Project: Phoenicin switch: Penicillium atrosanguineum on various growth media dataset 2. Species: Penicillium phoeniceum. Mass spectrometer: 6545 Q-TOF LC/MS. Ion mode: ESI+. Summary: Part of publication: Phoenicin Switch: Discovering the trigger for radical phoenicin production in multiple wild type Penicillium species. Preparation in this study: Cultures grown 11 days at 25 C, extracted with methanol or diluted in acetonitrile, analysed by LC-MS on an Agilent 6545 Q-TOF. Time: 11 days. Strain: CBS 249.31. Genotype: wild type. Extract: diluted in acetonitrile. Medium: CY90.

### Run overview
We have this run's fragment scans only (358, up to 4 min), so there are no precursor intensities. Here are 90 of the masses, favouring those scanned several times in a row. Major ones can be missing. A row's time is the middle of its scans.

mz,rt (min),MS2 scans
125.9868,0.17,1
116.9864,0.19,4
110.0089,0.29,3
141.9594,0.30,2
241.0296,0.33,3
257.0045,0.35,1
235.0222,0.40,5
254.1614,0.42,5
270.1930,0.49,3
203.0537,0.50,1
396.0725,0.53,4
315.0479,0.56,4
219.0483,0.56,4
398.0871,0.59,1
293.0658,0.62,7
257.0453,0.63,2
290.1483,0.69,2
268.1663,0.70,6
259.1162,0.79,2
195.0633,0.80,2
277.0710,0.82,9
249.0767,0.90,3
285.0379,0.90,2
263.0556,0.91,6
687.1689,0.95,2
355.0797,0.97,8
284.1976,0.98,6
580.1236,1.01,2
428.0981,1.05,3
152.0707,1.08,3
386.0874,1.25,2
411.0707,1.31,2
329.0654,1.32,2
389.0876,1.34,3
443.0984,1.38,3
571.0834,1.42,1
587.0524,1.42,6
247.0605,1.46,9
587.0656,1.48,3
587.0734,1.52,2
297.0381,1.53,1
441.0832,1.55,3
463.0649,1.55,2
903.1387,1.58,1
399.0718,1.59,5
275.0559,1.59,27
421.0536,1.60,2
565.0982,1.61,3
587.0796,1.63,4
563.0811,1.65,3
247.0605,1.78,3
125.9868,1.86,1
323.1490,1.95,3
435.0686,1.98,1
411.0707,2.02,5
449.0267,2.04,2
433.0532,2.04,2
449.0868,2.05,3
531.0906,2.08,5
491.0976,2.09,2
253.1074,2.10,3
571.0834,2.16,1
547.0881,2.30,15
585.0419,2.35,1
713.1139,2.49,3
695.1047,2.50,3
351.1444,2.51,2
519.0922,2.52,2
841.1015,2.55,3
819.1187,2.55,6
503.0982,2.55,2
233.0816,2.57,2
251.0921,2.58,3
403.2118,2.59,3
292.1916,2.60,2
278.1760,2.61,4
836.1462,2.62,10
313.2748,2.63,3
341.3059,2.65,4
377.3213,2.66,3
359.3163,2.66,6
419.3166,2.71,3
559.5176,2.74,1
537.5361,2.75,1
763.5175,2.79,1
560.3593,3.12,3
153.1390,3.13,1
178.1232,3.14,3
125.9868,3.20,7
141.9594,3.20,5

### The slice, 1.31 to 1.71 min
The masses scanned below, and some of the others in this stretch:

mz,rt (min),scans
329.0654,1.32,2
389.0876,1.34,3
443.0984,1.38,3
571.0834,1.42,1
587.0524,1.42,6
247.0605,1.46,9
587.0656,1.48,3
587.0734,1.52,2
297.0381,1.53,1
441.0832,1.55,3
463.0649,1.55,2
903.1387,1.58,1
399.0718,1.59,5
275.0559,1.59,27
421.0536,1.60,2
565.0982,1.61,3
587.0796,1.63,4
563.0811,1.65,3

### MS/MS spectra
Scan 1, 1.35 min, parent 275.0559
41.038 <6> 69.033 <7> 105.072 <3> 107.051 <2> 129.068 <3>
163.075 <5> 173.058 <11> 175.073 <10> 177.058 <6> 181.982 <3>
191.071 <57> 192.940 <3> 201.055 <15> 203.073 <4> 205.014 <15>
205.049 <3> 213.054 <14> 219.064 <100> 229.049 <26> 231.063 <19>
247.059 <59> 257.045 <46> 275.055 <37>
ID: Ion C14H11O6+, likely [M+H]+ of C14H10O6; structure open.
Candidates for C14H10O6 [M+H]+, with the chance of each:
  3,4,8,9-tetrahydroxy-1-methylbenzo[c]chromen-6-one, Cc1cc(O)c(O)c2oc(=O)c3cc(O)c(O)cc3c12, p=0.06
  3,4,9,10-tetrahydroxy-8-methylbenzo[c]chromen-6-one, Cc1cc2c(=O)oc3c(O)c(O)ccc3c2c(O)c1O, p=0.04
  1,2,3-trihydroxy-6-methoxyxanthen-9-one, COc1ccc2c(=O)c3c(O)c(O)c(O)cc3oc2c1, p=0.04
  not listed, p=0.86
Peaks:
  41.038: C3H5+
  69.033: C4H5O+
  173.058: C11H9O2+
  175.073: C11H11O2+
  191.071: C11H11O3+
  201.055: C12H9O3+
  213.054: C13H9O3+
  219.064: C12H11O4+
  229.049: C13H9O4+
  231.063: C13H11O4+
  247.059: C13H11O5+
  257.045: C14H9O5+
  275.055: precursor

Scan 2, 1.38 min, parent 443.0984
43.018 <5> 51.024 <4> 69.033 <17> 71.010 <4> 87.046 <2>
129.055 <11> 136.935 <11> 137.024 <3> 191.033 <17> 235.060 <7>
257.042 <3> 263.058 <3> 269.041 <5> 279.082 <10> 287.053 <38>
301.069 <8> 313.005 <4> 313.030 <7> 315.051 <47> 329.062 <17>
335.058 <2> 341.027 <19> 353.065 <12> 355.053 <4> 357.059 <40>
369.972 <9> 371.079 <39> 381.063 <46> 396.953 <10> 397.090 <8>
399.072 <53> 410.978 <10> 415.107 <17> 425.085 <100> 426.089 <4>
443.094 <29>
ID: Ion C22H19O10+, likely [M+H]+ of C22H18O10; structure open.
Peaks:
  43.018: C2H3O+
  51.024: C4H3+
  69.033: C4H5O+
  129.055: C6H9O3+
  191.033: C10H7O4+
  235.060: C12H11O5+
  269.041: C15H9O5+
  279.082: C21H11O+
  287.053: C15H11O6+
  301.069: C16H13O6+
  313.030: C16H9O7+
  315.051: C16H11O7+
  329.062: C17H13O7+
  341.027: C17H9O8+
  353.065: C19H13O7+
  357.059: C18H13O8+
  371.079: C19H15O8+
  381.063: C20H13O8+
  397.090: C21H17O8+
  399.072: C20H15O9+
  425.085: C22H17O9+
  443.094: precursor

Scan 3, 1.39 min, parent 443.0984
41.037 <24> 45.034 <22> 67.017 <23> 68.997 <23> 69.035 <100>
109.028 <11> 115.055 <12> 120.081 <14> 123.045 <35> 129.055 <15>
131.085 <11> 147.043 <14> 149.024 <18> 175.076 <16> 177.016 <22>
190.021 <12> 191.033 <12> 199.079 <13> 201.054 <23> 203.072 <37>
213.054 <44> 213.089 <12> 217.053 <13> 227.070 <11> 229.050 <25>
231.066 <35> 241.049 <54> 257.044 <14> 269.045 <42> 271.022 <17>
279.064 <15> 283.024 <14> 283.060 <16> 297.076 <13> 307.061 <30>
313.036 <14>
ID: Fragments with one fitting formula: 45.034 C2H5O+, 41.037 C3H5+. Candidate ion formulas, none certain: C22H19O10+ 0.30. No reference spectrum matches.

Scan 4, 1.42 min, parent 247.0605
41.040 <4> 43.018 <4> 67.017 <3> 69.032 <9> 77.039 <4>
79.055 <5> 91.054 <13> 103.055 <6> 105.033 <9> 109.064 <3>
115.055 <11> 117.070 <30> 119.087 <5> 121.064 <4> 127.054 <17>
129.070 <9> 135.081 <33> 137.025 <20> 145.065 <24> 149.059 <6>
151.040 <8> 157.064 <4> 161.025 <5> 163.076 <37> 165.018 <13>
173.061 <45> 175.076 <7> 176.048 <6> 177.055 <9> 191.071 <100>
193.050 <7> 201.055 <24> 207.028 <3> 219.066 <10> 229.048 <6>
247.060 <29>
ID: Ion C13H11O5+, likely [M+H]+ of C13H10O5; structure open.
Peaks:
  41.040: C3H5+
  43.018: C2H3O+
  69.032: C4H5O+
  79.055: C6H7+
  91.054: C7H7+
  103.055: C8H7+
  105.033: C7H5O+
  115.055: C9H7+
  117.070: C9H9+
  127.054: C10H7+
  129.070: C10H9+
  137.025: C7H5O3+
  145.065: C10H9O+
  149.059: C9H9O2+
  151.040: C8H7O3+
  161.025: C9H5O3+
  163.076: C10H11O2+
  165.018: C8H5O4+
  173.061: C11H9O2+
  175.076: C11H11O2+
  177.055: C10H9O3+
  191.071: C11H11O3+
  193.050: C10H9O4+
  201.055: C12H9O3+
  219.066: C12H11O4+
  229.048: C13H9O4+
  247.060: precursor

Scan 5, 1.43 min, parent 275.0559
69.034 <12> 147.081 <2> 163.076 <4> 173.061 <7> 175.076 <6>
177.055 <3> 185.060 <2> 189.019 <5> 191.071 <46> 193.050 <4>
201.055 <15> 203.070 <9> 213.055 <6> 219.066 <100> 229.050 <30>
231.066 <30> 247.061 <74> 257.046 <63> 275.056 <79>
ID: Ion C14H11O6+, likely [M+H]+ of C14H10O6; structure open.
Candidates for C14H10O6 [M+H]+, with the chance of each:
  3,4,8,9-tetrahydroxy-1-methylbenzo[c]chromen-6-one, Cc1cc(O)c(O)c2oc(=O)c3cc(O)c(O)cc3c12, p=0.06
  3,4,9,10-tetrahydroxy-8-methylbenzo[c]chromen-6-one, Cc1cc2c(=O)oc3c(O)c(O)ccc3c2c(O)c1O, p=0.04
  1,2,3-trihydroxy-6-methoxyxanthen-9-one, COc1ccc2c(=O)c3c(O)c(O)c(O)cc3oc2c1, p=0.04
  not listed, p=0.86
Peaks:
  69.034: C4H5O+
  173.061: C11H9O2+
  175.076: C11H11O2+
  191.071: C11H11O3+
  201.055: C12H9O3+
  203.070: C12H11O3+
  213.055: C13H9O3+
  219.066: C12H11O4+
  229.050: C13H9O4+
  231.066: C13H11O4+
  247.061: C13H11O5+
  257.046: C14H9O5+
  275.056: precursor

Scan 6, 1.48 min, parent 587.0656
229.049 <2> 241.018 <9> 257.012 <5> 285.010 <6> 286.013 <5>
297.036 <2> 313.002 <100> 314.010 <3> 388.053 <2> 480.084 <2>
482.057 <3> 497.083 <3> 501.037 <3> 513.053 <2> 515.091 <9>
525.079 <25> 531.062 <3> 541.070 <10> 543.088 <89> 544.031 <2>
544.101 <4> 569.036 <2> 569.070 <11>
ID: Candidate ion formulas, none certain: C18H25N2O16P2+ 0.14. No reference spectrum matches.

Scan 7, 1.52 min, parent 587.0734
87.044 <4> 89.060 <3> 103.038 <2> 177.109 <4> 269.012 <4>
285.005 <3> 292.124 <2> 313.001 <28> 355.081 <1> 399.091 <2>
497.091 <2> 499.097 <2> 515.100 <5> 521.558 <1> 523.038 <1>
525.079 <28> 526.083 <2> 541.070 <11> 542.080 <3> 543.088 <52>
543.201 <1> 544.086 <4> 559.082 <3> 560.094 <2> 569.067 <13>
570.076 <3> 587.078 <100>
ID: Losses from the precursor: H2O to 569.067, CH2O2 to 541.070. Fragments with one fitting formula: 87.044 C4H7O2+. No confident formula. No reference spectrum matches.

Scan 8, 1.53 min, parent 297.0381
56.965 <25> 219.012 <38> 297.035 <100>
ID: Appears at about the same time as scan 1, and the two masses fit one molecule, C14H10O6, as [M+H]+ there and [M+Na]+ here. The ion is then C14H10NaO6+.

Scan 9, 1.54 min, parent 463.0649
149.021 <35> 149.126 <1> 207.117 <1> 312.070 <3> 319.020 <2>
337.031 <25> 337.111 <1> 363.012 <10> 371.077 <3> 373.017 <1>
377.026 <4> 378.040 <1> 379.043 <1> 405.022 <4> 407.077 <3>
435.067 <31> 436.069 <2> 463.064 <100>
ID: Ion C22H16NaO10+, likely [M+Na]+ of C22H16O10; structure open. This ion alone may not settle the call.
Peaks:
  149.021: C6H6NaO3+
  435.067: C21H16NaO9+
  463.064: precursor

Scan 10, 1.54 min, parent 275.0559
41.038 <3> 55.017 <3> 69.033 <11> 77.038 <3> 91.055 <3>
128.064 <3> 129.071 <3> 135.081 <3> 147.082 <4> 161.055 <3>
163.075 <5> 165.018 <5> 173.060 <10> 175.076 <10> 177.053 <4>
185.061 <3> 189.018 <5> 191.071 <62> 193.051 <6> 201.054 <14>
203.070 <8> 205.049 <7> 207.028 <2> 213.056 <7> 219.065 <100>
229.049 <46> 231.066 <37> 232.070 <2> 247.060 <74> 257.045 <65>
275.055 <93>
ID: Ion C14H11O6+, likely [M+H]+ of C14H10O6; structure open.
Candidates for C14H10O6 [M+H]+, with the chance of each:
  3,4,8,9-tetrahydroxy-1-methylbenzo[c]chromen-6-one, Cc1cc(O)c(O)c2oc(=O)c3cc(O)c(O)cc3c12, p=0.06
  3,4,9,10-tetrahydroxy-8-methylbenzo[c]chromen-6-one, Cc1cc2c(=O)oc3c(O)c(O)ccc3c2c(O)c1O, p=0.04
  1,2,3-trihydroxy-6-methoxyxanthen-9-one, COc1ccc2c(=O)c3c(O)c(O)c(O)cc3oc2c1, p=0.04
  not listed, p=0.86
Peaks:
  69.033: C4H5O+
  165.018: C8H5O4+
  173.060: C11H9O2+
  175.076: C11H11O2+
  177.053: C10H9O3+
  191.071: C11H11O3+
  193.051: C10H9O4+
  201.054: C12H9O3+
  203.070: C12H11O3+
  205.049: C11H9O4+
  213.056: C13H9O3+
  219.065: C12H11O4+
  229.049: C13H9O4+
  231.066: C13H11O4+
  247.060: C13H11O5+
  257.045: C14H9O5+
  275.055: precursor

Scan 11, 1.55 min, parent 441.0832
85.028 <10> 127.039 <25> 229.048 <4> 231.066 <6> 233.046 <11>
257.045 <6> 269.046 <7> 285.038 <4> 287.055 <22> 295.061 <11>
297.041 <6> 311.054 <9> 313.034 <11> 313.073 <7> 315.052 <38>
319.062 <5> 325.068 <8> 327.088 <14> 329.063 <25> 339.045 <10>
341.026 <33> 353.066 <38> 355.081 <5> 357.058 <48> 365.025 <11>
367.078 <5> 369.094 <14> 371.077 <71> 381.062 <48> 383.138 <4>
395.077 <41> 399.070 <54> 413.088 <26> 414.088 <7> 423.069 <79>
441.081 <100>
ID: Comes out with scan 9, and together they fit one molecule, C22H16O10, as [M+Na]+ there and [M+H]+ here. So this ion is probably C22H17O10+.
Peaks:
  85.028: C4H5O2+
  127.039: C6H7O3+
  229.048: C13H9O4+
  231.066: C13H11O4+
  233.046: C12H9O5+
  257.045: C14H9O5+
  269.046: C15H9O5+
  285.038: C15H9O6+
  287.055: C15H11O6+
  295.061: C17H11O5+
  297.041: C16H9O6+
  311.054: C17H11O6+
  313.034: C16H9O7+
  313.073: C17H13O6+
  315.052: C16H11O7+
  325.068: C18H13O6+
  327.088: C18H15O6+
  329.063: C17H13O7+
  341.026: C17H9O8+
  353.066: C19H13O7+
  355.081: C19H15O7+
  357.058: C18H13O8+
  367.078: C20H15O7+
  369.094: C20H17O7+
  371.077: C19H15O8+
  381.062: C20H13O8+
  395.077: C21H15O8+
  399.070: C20H15O9+
  413.088: C21H17O9+
  423.069: C22H15O9+
  441.081: precursor

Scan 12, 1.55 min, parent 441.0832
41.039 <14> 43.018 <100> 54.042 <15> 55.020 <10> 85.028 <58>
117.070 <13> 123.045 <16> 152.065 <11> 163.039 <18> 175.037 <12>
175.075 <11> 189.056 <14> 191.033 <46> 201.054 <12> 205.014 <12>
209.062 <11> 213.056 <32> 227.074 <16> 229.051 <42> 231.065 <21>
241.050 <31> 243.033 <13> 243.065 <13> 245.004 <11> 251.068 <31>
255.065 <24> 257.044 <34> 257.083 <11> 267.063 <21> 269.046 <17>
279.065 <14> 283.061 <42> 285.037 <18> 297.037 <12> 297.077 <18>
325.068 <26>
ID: Comes out with scan 9, and together they fit one molecule, C22H16O10, as [M+Na]+ there and [M+H]+ here. That would make the ion C22H17O10+.
Peaks:
  41.039: C3H5+
  43.018: C2H3O+
  55.020: C3H3O+
  85.028: C4H5O2+
  117.070: C9H9+
  123.045: C7H7O2+
  163.039: C9H7O3+
  175.037: C10H7O3+
  175.075: C11H11O2+
  189.056: C11H9O3+
  191.033: C10H7O4+
  201.054: C12H9O3+
  213.056: C13H9O3+
  229.051: C13H9O4+
  231.065: C13H11O4+
  241.050: C14H9O4+
  243.065: C14H11O4+
  251.068: C16H11O3+
  255.065: C15H11O4+
  257.044: C14H9O5+
  267.063: C16H11O4+
  269.046: C15H9O5+
  279.065: C17H11O4+
  283.061: C16H11O5+
  285.037: C15H9O6+
  297.037: C16H9O6+
  297.077: C17H13O5+
  325.068: C18H13O6+

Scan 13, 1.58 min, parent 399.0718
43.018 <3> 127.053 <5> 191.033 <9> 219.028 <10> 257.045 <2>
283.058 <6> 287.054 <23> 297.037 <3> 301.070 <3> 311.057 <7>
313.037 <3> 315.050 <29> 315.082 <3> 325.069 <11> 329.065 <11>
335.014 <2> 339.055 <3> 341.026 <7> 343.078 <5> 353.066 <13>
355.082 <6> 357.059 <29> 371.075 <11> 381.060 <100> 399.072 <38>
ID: Ion C20H15O9+, likely [M+H]+ of C20H14O9; structure open.
Peaks:
  127.053: C10H7+
  191.033: C10H7O4+
  219.028: C11H7O5+
  283.058: C16H11O5+
  287.054: C15H11O6+
  311.057: C17H11O6+
  315.050: C16H11O7+
  325.069: C18H13O6+
  329.065: C17H13O7+
  341.026: C17H9O8+
  343.078: C18H15O7+
  353.066: C19H13O7+
  355.082: C19H15O7+
  357.059: C18H13O8+
  371.075: C19H15O8+
  381.060: C20H13O8+
  399.072: precursor

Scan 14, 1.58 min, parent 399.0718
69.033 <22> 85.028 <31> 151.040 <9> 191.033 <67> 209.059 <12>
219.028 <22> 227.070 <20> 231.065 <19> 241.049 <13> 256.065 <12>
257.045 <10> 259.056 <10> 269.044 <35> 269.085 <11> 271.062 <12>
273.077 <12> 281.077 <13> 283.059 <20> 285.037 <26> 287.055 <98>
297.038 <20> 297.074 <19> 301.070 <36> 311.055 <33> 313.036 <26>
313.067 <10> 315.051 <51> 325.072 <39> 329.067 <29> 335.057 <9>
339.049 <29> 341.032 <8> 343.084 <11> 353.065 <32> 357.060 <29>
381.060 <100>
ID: Ion C20H15O9+, likely [M+H]+ of C20H14O9; structure open.
Peaks:
  69.033: C4H5O+
  85.028: C4H5O2+
  151.040: C8H7O3+
  191.033: C10H7O4+
  209.059: C14H9O2+
  219.028: C11H7O5+
  227.070: C14H11O3+
  231.065: C13H11O4+
  241.049: C14H9O4+
  257.045: C14H9O5+
  269.044: C15H9O5+
  271.062: C15H11O5+
  281.077: C17H13O4+
  283.059: C16H11O5+
  285.037: C15H9O6+
  287.055: C15H11O6+
  297.038: C16H9O6+
  297.074: C17H13O5+
  301.070: C16H13O6+
  311.055: C17H11O6+
  313.036: C16H9O7+
  313.067: C17H13O6+
  315.051: C16H11O7+
  325.072: C18H13O6+
  329.067: C17H13O7+
  335.057: C19H11O6+
  339.049: C18H11O7+
  343.084: C18H15O7+
  353.065: C19H13O7+
  357.060: C18H13O8+
  381.060: C20H13O8+

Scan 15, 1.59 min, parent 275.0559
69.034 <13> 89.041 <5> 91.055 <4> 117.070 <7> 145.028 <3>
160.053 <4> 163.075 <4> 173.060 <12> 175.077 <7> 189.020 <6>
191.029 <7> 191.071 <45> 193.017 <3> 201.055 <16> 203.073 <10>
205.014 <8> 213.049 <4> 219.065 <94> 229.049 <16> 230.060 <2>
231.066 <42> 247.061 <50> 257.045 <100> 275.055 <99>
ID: Ion C14H11O6+, likely [M+H]+ of C14H10O6; structure open.
Candidates for C14H10O6 [M+H]+, with the chance of each:
  3,4,8,9-tetrahydroxy-1-methylbenzo[c]chromen-6-one, Cc1cc(O)c(O)c2oc(=O)c3cc(O)c(O)cc3c12, p=0.06
  3,4,9,10-tetrahydroxy-8-methylbenzo[c]chromen-6-one, Cc1cc2c(=O)oc3c(O)c(O)ccc3c2c(O)c1O, p=0.04
  1,2,3-trihydroxy-6-methoxyxanthen-9-one, COc1ccc2c(=O)c3c(O)c(O)c(O)cc3oc2c1, p=0.04
  not listed, p=0.86
Peaks:
  69.034: C4H5O+
  91.055: C7H7+
  173.060: C11H9O2+
  175.077: C11H11O2+
  191.071: C11H11O3+
  201.055: C12H9O3+
  219.065: C12H11O4+
  229.049: C13H9O4+
  231.066: C13H11O4+
  247.061: C13H11O5+
  257.045: C14H9O5+
  275.055: precursor

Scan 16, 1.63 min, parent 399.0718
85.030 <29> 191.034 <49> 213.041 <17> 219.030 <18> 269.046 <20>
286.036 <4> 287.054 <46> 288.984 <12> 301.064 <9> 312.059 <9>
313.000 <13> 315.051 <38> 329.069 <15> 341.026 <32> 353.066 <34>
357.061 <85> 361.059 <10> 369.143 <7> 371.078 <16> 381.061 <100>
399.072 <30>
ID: Ion C20H15O9+, likely [M+H]+ of C20H14O9; structure open.
Peaks:
  191.034: C10H7O4+
  213.041: C9H9O6+
  219.030: C11H7O5+
  269.046: C15H9O5+
  287.054: C15H11O6+
  315.051: C16H11O7+
  341.026: C17H9O8+
  353.066: C19H13O7+
  357.061: C18H13O8+
  371.078: C19H15O8+
  381.061: C20H13O8+
  399.072: precursor

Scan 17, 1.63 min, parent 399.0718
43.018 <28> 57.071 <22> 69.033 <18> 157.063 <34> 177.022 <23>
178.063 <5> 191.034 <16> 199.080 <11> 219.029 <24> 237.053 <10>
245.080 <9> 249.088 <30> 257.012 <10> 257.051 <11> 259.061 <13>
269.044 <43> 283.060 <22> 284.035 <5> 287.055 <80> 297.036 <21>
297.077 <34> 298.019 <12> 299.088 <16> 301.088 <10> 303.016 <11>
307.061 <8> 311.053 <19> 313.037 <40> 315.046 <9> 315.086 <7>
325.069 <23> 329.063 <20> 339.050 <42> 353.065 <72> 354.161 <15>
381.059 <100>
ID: Ion C20H15O9+, likely [M+H]+ of C20H14O9; structure open.
Peaks:
  43.018: C2H3O+
  69.033: C4H5O+
  157.063: C11H9O+
  191.034: C10H7O4+
  219.029: C11H7O5+
  237.053: C15H9O3+
  249.088: C17H13O2+
  259.061: C14H11O5+
  269.044: C15H9O5+
  283.060: C16H11O5+
  287.055: C15H11O6+
  297.036: C16H9O6+
  297.077: C17H13O5+
  299.088: C17H15O5+
  307.061: C18H11O5+
  311.053: C17H11O6+
  313.037: C16H9O7+
  315.046: C16H11O7+
  315.086: C17H15O6+
  325.069: C18H13O6+
  329.063: C17H13O7+
  339.050: C18H11O7+
  353.065: C19H13O7+
  381.059: C20H13O8+

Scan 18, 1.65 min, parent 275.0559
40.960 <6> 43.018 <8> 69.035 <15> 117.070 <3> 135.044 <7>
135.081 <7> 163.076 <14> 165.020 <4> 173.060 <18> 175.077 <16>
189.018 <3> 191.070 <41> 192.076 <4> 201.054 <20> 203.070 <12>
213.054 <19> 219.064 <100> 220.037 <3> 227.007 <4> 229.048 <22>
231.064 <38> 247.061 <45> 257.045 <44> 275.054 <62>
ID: Ion C14H11O6+, likely [M+H]+ of C14H10O6; structure open.
Candidates for C14H10O6 [M+H]+, with the chance of each:
  3,4,8,9-tetrahydroxy-1-methylbenzo[c]chromen-6-one, Cc1cc(O)c(O)c2oc(=O)c3cc(O)c(O)cc3c12, p=0.06
  3,4,9,10-tetrahydroxy-8-methylbenzo[c]chromen-6-one, Cc1cc2c(=O)oc3c(O)c(O)ccc3c2c(O)c1O, p=0.04
  1,2,3-trihydroxy-6-methoxyxanthen-9-one, COc1ccc2c(=O)c3c(O)c(O)c(O)cc3oc2c1, p=0.04
  not listed, p=0.86
Peaks:
  43.018: C2H3O+
  69.035: C4H5O+
  135.044: C8H7O2+
  165.020: C8H5O4+
  173.060: C11H9O2+
  175.077: C11H11O2+
  191.070: C11H11O3+
  201.054: C12H9O3+
  203.070: C12H11O3+
  213.054: C13H9O3+
  219.064: C12H11O4+
  229.048: C13H9O4+
  231.064: C13H11O4+
  247.061: C13H11O5+
  257.045: C14H9O5+
  275.054: precursor

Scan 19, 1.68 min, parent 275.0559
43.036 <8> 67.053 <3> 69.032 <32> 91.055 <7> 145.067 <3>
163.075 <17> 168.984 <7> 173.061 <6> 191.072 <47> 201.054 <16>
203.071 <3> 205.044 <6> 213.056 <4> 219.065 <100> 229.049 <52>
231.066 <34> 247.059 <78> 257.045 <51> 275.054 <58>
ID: Ion C14H11O6+, likely [M+H]+ of C14H10O6; structure open.
Candidates for C14H10O6 [M+H]+, with the chance of each:
  3,4,8,9-tetrahydroxy-1-methylbenzo[c]chromen-6-one, Cc1cc(O)c(O)c2oc(=O)c3cc(O)c(O)cc3c12, p=0.06
  3,4,9,10-tetrahydroxy-8-methylbenzo[c]chromen-6-one, Cc1cc2c(=O)oc3c(O)c(O)ccc3c2c(O)c1O, p=0.04
  1,2,3-trihydroxy-6-methoxyxanthen-9-one, COc1ccc2c(=O)c3c(O)c(O)c(O)cc3oc2c1, p=0.04
  not listed, p=0.86
Peaks:
  69.032: C4H5O+
  91.055: C7H7+
  173.061: C11H9O2+
  191.072: C11H11O3+
  201.054: C12H9O3+
  213.056: C13H9O3+
  219.065: C12H11O4+
  229.049: C13H9O4+
  231.066: C13H11O4+
  247.059: C13H11O5+
  257.045: C14H9O5+
  275.054: precursor

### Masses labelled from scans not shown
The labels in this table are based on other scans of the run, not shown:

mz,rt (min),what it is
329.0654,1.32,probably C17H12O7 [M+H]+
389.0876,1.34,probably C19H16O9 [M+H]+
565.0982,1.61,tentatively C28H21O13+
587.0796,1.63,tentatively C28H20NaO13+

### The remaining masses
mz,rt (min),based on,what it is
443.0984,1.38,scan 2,probably C22H18O10 [M+H]+
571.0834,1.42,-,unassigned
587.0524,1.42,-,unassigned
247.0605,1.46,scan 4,probably C13H10O5 [M+H]+
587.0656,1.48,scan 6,unassigned
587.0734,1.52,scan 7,unassigned
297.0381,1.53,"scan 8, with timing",probably [M+Na]+ of the molecule that gives 275.0559 (C14H10O6)
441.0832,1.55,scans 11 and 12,probably C22H16O10 [M+H]+
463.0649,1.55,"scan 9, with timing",probably [M+Na]+ of the molecule that gives 441.0832 (C22H16O10)
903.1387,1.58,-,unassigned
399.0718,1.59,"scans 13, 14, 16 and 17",probably C20H14O9 [M+H]+
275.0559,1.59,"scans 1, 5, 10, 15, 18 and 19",probably C14H10O6 [M+H]+
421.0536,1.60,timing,probably [M+Na]+ of the molecule that gives 399.0718 (C20H14O9)
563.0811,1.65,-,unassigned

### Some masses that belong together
- At 1.55 min, 2 masses probably come from one molecule, C22H16O10: 441.0832 [M+H]+ and 463.0649 [M+Na]+.
- At 1.59 min, 2 masses probably come from one molecule, C20H14O9: 399.0718 [M+H]+ and 421.0536 [M+Na]+.
- At 1.59 min, 2 masses probably come from one molecule, C14H10O6: 275.0559 [M+H]+ and 297.0381 [M+Na]+.